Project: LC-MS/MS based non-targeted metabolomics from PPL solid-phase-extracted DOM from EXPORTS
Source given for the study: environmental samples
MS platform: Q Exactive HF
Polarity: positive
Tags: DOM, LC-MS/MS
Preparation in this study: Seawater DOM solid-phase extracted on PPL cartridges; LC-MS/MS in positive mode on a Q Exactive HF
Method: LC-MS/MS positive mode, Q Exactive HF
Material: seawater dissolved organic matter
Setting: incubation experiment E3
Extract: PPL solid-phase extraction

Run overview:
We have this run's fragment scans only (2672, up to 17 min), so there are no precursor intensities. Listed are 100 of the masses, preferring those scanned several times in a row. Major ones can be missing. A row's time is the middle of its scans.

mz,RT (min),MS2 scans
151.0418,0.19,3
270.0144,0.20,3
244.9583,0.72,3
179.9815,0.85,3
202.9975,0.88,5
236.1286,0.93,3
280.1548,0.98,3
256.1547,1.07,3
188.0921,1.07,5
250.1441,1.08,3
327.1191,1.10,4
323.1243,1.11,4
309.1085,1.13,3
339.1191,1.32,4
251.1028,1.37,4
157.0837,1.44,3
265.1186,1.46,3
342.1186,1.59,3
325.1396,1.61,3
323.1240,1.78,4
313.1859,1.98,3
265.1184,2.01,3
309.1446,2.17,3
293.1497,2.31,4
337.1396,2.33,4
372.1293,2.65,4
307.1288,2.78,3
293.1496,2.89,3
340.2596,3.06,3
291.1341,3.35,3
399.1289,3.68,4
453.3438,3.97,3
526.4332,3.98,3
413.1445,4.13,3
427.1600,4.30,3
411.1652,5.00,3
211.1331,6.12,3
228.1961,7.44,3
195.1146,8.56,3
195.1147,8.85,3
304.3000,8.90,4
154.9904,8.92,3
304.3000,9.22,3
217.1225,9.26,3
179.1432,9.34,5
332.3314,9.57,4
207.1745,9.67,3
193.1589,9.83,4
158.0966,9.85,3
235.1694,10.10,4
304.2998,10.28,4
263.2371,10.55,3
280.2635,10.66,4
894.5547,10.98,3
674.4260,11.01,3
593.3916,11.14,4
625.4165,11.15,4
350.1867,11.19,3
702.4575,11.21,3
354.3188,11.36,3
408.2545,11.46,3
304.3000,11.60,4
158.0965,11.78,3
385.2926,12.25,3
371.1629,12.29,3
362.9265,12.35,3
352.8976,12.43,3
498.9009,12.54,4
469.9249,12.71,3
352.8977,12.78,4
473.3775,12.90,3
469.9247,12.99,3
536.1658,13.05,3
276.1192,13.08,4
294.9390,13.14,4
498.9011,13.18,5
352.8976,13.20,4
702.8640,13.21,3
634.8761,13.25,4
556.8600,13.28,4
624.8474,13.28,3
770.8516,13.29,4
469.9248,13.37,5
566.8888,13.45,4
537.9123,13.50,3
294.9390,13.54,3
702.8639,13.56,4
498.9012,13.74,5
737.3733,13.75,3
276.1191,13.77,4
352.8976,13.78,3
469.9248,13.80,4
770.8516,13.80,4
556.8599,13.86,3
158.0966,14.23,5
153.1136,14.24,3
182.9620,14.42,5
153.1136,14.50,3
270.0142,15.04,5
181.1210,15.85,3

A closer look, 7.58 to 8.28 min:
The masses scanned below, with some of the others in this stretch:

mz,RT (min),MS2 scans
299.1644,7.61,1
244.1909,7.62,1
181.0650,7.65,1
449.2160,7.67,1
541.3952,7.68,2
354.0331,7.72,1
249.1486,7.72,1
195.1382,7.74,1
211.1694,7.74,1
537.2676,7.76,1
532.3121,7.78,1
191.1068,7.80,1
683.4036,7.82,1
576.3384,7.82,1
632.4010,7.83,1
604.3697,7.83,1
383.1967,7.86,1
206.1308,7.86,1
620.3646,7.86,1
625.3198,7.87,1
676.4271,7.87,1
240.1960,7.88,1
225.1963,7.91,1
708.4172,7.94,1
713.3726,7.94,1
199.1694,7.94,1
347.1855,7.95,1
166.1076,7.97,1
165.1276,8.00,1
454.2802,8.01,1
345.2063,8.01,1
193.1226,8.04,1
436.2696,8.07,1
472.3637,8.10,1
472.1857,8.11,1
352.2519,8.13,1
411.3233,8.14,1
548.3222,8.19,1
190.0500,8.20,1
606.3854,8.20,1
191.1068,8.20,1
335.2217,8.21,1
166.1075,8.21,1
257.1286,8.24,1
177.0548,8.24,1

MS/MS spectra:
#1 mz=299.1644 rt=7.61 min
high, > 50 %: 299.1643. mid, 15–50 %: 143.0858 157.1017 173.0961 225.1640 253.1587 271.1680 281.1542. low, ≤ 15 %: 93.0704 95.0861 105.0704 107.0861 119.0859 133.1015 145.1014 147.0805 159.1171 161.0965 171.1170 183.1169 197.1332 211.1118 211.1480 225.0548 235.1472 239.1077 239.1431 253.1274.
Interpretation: Ion formula C19H23O3+; adduct and structure open. Confidence 1.00.
Fragment ions:
93.0704 C7H9+
95.0861 C7H11+
105.0704 C8H9+
107.0861 C8H11+
119.0859 C9H11+
133.1015 C10H13+
143.0858 C11H11+
145.1014 C11H13+
147.0805 C10H11O+
157.1017 C12H13+
159.1171 C12H15+
161.0965 C11H13O+
171.1170 C13H15+
173.0961 C12H13O+
183.1169 C14H15+
197.1332 C15H17+
211.1118 C15H15O+ loss of C4H8O2
211.1480 C16H19+ loss of C3H4O3
225.1640 C17H21+ loss of C2H2O3
239.1077 C16H15O2+ loss of C3H8O
239.1431 C17H19O+ loss of C2H4O2
253.1587 C18H21O+ loss of CH2O2
281.1542 C19H21O2+ loss of H2O
299.1643 C19H23O3+ (precursor)

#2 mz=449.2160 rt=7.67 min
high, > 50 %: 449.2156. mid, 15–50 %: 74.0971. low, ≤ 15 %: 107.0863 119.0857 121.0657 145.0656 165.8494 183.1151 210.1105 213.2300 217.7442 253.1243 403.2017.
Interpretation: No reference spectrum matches. No formula scored well. Low-mass fragments fit 121.0657 C8H9O+, 119.0857 C9H11+, 107.0863 C8H11+, 74.0971 C4H12N+.

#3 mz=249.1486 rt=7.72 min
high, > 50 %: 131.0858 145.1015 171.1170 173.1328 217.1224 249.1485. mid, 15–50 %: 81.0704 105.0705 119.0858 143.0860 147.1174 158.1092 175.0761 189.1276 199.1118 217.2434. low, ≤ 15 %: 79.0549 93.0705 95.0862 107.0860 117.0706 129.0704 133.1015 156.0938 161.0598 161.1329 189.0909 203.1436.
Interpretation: Level 3: related to the [M+H-2H2O]+ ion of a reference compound, COC(=O)C1=CC(O)C23OOC1CC2(C)CCC3C(C)C, with -C (-12.0000 Da). That gives C15H21O3+. The scaffold is a hypothesis.
Fragment ions:
79.0549 C6H7+
81.0704 C6H9+
93.0705 C7H9+
95.0862 C7H11+
105.0705 C8H9+
107.0860 C8H11+
117.0706 C9H9+
119.0858 C9H11+
131.0858 C10H11+
133.1015 C10H13+
143.0860 C11H11+
145.1015 C11H13+
147.1174 C11H15+
156.0938 C12H12+•
158.1092 C12H14+•
161.0598 C10H9O2+ loss of C5H12O
161.1329 C12H17+ loss of C3H4O3
171.1170 C13H15+ loss of C2H6O3
173.1328 C13H17+ loss of C2H4O3
175.0761 C11H11O2+ loss of C4H10O
189.1276 C13H17O+ loss of C2H4O2
199.1118 C14H15O+
217.1224 C14H17O2+ loss of CH4O
249.1485 C15H21O3+ (precursor)

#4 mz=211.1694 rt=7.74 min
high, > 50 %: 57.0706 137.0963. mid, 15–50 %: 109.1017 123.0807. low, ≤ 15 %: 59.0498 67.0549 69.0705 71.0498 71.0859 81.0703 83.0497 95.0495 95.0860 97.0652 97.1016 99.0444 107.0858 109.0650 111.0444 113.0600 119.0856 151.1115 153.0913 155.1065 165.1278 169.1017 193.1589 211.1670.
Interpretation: Ion formula C13H23O2+; adduct and structure open. Confidence 0.99.
Fragment ions:
57.0706 C4H9+
59.0498 C3H7O+
67.0549 C5H7+
95.0495 C6H7O+
95.0860 C7H11+
97.0652 C6H9O+
99.0444 C5H7O2+
109.0650 C7H9O+
109.1017 C8H13+
123.0807 C8H11O+ loss of C5H12O
137.0963 C9H13O+ loss of C4H10O
151.1115 C10H15O+ loss of C3H8O
153.0913 C9H13O2+ loss of C4H10
155.1065 C9H15O2+ loss of C4H8

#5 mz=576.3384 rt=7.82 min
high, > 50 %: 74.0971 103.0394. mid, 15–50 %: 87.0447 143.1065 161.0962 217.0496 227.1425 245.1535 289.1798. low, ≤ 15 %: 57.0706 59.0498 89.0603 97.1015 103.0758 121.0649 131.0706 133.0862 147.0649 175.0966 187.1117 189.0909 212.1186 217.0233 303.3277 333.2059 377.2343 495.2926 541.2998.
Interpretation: Ion formula C28H50NO11+; adduct and structure open. Confidence 0.95.
Fragment ions:
57.0706 C4H9+
59.0498 C3H7O+
87.0447 C4H7O2+
89.0603 C4H9O2+
97.1015 C7H13+
103.0394 C4H7O3+
103.0758 C5H11O2+
121.0649 C8H9O+
131.0706 C6H11O3+
133.0862 C6H13O3+
143.1065 C8H15O2+
147.0649 C6H11O4+
161.0962 C11H13O+
175.0966 C8H15O4+
187.1117 C13H15O+
189.0909 C12H13O2+
217.0496 C12H9O4+
245.1535 C16H21O2+
289.1798 C18H25O3+

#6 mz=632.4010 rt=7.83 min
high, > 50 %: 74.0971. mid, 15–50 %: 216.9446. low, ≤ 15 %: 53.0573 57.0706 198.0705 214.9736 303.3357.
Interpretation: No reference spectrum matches. No formula scored well. Low-mass fragments fit 74.0971 C4H12N+, 57.0706 C4H9+.

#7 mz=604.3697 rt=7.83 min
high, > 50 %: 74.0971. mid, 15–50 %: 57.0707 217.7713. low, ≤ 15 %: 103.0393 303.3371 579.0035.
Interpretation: Tentative composition C30H54NO11+. Confidence 0.81.
Fragment ions:
57.0707 C4H9+
74.0971 C4H12N+
103.0393 C4H7O3+

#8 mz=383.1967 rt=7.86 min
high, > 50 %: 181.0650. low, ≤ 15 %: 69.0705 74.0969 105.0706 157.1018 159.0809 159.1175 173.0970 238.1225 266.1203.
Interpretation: C22H27N2O4+; most likely C22H26N2O4 as [M+H]+. No structure assigned. Confidence 0.94.
Fragment ions:
69.0705 C5H9+
74.0969 C4H12N+
105.0706 C8H9+
157.1018 C12H13+
159.0809 C11H11O+
159.1175 C12H15+
173.0970 C12H13O+
181.0650 C13H9O+

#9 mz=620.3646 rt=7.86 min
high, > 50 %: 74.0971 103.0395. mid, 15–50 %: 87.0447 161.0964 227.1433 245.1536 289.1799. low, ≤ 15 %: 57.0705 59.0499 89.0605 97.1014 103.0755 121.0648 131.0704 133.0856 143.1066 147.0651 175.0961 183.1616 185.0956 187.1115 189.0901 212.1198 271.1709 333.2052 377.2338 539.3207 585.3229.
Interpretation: Ion formula C30H54NO12+; adduct and structure open. Confidence 0.99. Class: Benzene and substituted derivatives.
Fragment ions:
57.0705 C4H9+
59.0499 C3H7O+
87.0447 C4H7O2+
89.0605 C4H9O2+
97.1014 C7H13+
103.0395 C4H7O3+
103.0755 C5H11O2+
121.0648 C8H9O+
131.0704 C6H11O3+
133.0856 C6H13O3+
143.1066 C8H15O2+
147.0651 C6H11O4+
161.0964 C11H13O+
187.1115 C13H15O+
227.1433 C16H19O+
245.1536 C16H21O2+
289.1799 C18H25O3+

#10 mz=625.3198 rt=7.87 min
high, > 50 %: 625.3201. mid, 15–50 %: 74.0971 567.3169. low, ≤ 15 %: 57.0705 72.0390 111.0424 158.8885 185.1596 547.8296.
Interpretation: Ion formula C30H50NaO12+; adduct and structure open. This ion alone may not settle the call.

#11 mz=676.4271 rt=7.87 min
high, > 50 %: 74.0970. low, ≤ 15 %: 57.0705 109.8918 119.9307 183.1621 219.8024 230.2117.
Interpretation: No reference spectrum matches. Ranked ion formulas (unconfirmed): C34H62NO12+ 0.59. Low-mass fragments fit 74.0970 C4H12N+, 57.0705 C4H9+.

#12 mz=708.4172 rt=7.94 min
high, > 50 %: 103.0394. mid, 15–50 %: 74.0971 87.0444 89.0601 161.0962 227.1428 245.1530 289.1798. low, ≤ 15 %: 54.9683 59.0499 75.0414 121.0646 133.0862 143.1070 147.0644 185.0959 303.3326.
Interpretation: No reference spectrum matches. No formula scored well. Low-mass fragments fit 161.0962 C11H13O+, 143.1070 C8H15O2+, 133.0862 C6H13O3+, 103.0394 C4H7O3+, 89.0601 C4H9O2+, 87.0444 C4H7O2+, 74.0971 C4H12N+, 59.0499 C3H7O+. Possible markers: 89.0601 (polyethylene glycol unit).

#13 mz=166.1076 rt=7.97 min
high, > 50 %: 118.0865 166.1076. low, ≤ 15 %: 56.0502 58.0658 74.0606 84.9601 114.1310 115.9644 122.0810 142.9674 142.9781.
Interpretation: Ion formula C6H16NO4+; adduct and structure open. Confidence 0.93.
Fragment ions:
56.0502 C3H6N+
58.0658 C3H8N+
74.0606 C3H8NO+ loss of C3H8O3
118.0865 C5H12NO2+ loss of CH4O2
122.0810 C4H12NO3+ loss of C2H4O
166.1076 C6H16NO4+ (precursor)
Structure candidates for C6H15NO4 [M+H]+, most likely first:
2-hydroxy-N,N-bis(2-hydroxyethyl)ethanamine oxide, [O-][N+](CCO)(CCO)CCO: 0.48
something else: 0.52

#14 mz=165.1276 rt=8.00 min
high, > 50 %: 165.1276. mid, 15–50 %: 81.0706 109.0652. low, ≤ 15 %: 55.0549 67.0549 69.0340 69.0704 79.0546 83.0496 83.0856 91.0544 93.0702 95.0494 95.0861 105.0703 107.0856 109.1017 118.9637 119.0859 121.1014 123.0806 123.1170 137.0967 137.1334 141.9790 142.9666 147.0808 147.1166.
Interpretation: Ion formula C11H17O+; adduct and structure open. Confidence 1.00.
Fragment ions:
55.0549 C4H7+
67.0549 C5H7+ loss of C6H10O
69.0340 C4H5O+ loss of C7H12
69.0704 C5H9+ loss of C6H8O
79.0546 C6H7+ loss of C5H10O
81.0706 C6H9+ loss of C5H8O
83.0496 C5H7O+ loss of C6H10
83.0856 C6H11+ loss of C5H6O
91.0544 C7H7+ loss of C4H10O
93.0702 C7H9+ loss of C4H8O
95.0494 C6H7O+ loss of C5H10
95.0861 C7H11+ loss of C4H6O
105.0703 C8H9+ loss of C3H8O
107.0856 C8H11+ loss of C3H6O
109.0652 C7H9O+ loss of C4H8
109.1017 C8H13+ loss of C3H4O
119.0859 C9H11+ loss of C2H6O
121.1014 C9H13+ loss of C2H4O
123.0806 C8H11O+ loss of C3H6
123.1170 C9H15+ loss of C2H2O
137.0967 C9H13O+ loss of C2H4
137.1334 C10H17+ loss of CO
147.1166 C11H15+ loss of H2O
165.1276 C11H17O+ (precursor)

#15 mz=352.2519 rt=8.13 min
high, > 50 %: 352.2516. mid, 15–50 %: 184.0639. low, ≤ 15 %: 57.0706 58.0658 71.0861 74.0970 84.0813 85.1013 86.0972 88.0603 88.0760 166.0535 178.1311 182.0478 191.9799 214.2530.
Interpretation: Ion formula C17H38NO4S+; adduct and structure open. Confidence 0.99.
Fragment ions:
57.0706 C4H9+
71.0861 C5H11+
74.0970 C4H12N+
84.0813 C5H10N+
85.1013 C6H13+
86.0972 C5H12N+
166.0535 C5H12NO3S+
182.0478 C5H12NO4S+
184.0639 C5H14NO4S+
214.2530 C14H32N+
352.2516 C17H38NO4S+ (precursor)

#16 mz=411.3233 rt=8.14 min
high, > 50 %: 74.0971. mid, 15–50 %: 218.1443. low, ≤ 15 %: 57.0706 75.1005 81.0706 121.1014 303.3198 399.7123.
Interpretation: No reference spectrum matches. No formula scored well. Low-mass fragments fit 121.1014 C9H13+, 81.0706 C6H9+, 74.0971 C4H12N+, 57.0706 C4H9+.

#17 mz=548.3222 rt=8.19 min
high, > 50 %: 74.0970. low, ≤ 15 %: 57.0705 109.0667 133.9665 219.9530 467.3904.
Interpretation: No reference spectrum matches. No formula scored well. Low-mass fragments fit 74.0970 C4H12N+, 57.0705 C4H9+.

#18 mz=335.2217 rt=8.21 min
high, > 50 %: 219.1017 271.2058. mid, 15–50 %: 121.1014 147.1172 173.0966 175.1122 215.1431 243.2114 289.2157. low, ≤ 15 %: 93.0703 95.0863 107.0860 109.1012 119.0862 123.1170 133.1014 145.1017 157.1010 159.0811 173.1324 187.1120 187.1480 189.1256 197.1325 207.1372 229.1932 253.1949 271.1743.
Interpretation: C20H31O4+; most likely C20H30O4 as [M+H]+. No structure assigned. Confidence 0.86.
Fragment ions:
93.0703 C7H9+
95.0863 C7H11+
107.0860 C8H11+
109.1012 C8H13+
119.0862 C9H11+
121.1014 C9H13+
123.1170 C9H15+
133.1014 C10H13+
145.1017 C11H13+
147.1172 C11H15+
157.1010 C12H13+
159.0811 C11H11O+
173.0966 C12H13O+
173.1324 C13H17+
175.1122 C12H15O+
187.1120 C13H15O+
187.1480 C14H19+
215.1431 C15H19O+
219.1017 C13H15O3+
243.2114 C18H27+ loss of C2H4O4
271.2058 C19H27O+ loss of CH2O2 + H2O

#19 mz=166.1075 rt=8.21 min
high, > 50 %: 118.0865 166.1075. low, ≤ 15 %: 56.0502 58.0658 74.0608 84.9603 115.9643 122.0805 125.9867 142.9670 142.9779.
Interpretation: Ion formula C6H16NO4+; adduct and structure open. Confidence 0.93.
Fragment ions:
56.0502 C3H6N+
58.0658 C3H8N+
74.0608 C3H8NO+ loss of C3H8O3
118.0865 C5H12NO2+ loss of CH4O2
166.1075 C6H16NO4+ (precursor)
Structure candidates for C6H15NO4 [M+H]+, most likely first:
2-hydroxy-N,N-bis(2-hydroxyethyl)ethanamine oxide, [O-][N+](CCO)(CCO)CCO: 0.48
something else: 0.52

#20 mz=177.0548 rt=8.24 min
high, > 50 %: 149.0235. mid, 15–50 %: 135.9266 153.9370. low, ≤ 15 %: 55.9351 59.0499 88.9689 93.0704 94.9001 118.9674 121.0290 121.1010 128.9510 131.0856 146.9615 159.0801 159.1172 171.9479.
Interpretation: Tentatively Monoethyl phthalate, CCOC(=O)c1ccccc1C(=O)O (C10H10O4, [M+H-H2O]+). Confidence 0.65.
Fragment ions:
121.0290 C7H5O2+ loss of C3H4O
149.0235 C8H5O3+ loss of C2H4
Structure candidates for C10H10O4 [M+H-H2O]+, most likely first:
Monoethyl phthalate, CCOC(=O)c1ccccc1C(=O)O: 0.65
something else: 0.35

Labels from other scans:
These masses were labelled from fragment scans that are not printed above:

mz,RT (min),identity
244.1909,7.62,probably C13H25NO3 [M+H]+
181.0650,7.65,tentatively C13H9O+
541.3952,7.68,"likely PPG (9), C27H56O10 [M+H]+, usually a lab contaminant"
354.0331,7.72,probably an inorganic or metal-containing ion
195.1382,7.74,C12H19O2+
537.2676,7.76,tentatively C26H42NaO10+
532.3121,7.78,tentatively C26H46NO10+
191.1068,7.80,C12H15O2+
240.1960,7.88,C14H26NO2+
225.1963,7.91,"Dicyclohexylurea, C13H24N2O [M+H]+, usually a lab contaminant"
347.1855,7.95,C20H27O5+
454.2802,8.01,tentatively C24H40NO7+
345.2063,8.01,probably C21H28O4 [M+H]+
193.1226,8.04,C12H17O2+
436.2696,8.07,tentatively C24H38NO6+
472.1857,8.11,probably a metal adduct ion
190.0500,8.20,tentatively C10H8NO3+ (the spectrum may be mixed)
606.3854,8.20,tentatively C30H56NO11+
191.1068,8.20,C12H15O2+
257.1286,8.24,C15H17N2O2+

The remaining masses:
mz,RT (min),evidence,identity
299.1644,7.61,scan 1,C19H23O3+
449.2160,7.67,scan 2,unknown
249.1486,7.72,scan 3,C15H21O3+
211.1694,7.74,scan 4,C13H23O2+
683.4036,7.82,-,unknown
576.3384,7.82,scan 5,C28H50NO11+
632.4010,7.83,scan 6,unknown
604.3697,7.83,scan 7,tentatively C30H54NO11+
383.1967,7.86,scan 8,probably C22H26N2O4 [M+H]+
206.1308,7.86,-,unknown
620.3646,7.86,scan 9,C30H54NO12+
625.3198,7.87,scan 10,probably C30H50NaO12+
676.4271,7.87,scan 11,unknown
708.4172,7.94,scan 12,unknown
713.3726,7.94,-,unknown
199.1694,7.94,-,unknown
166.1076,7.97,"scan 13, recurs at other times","C6H16NO4+ (perhaps background, or a peak's tail)"
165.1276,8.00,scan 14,C11H17O+
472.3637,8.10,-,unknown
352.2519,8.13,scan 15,C17H38NO4S+
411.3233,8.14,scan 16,unknown
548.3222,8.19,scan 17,unknown
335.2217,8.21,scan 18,probably C20H30O4 [M+H]+
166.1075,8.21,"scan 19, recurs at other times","C6H16NO4+ (perhaps background, or a peak's tail)"
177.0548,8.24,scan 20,"tentatively Monoethyl phthalate, C10H10O4 [M+H-H2O]+, usually a lab contaminant"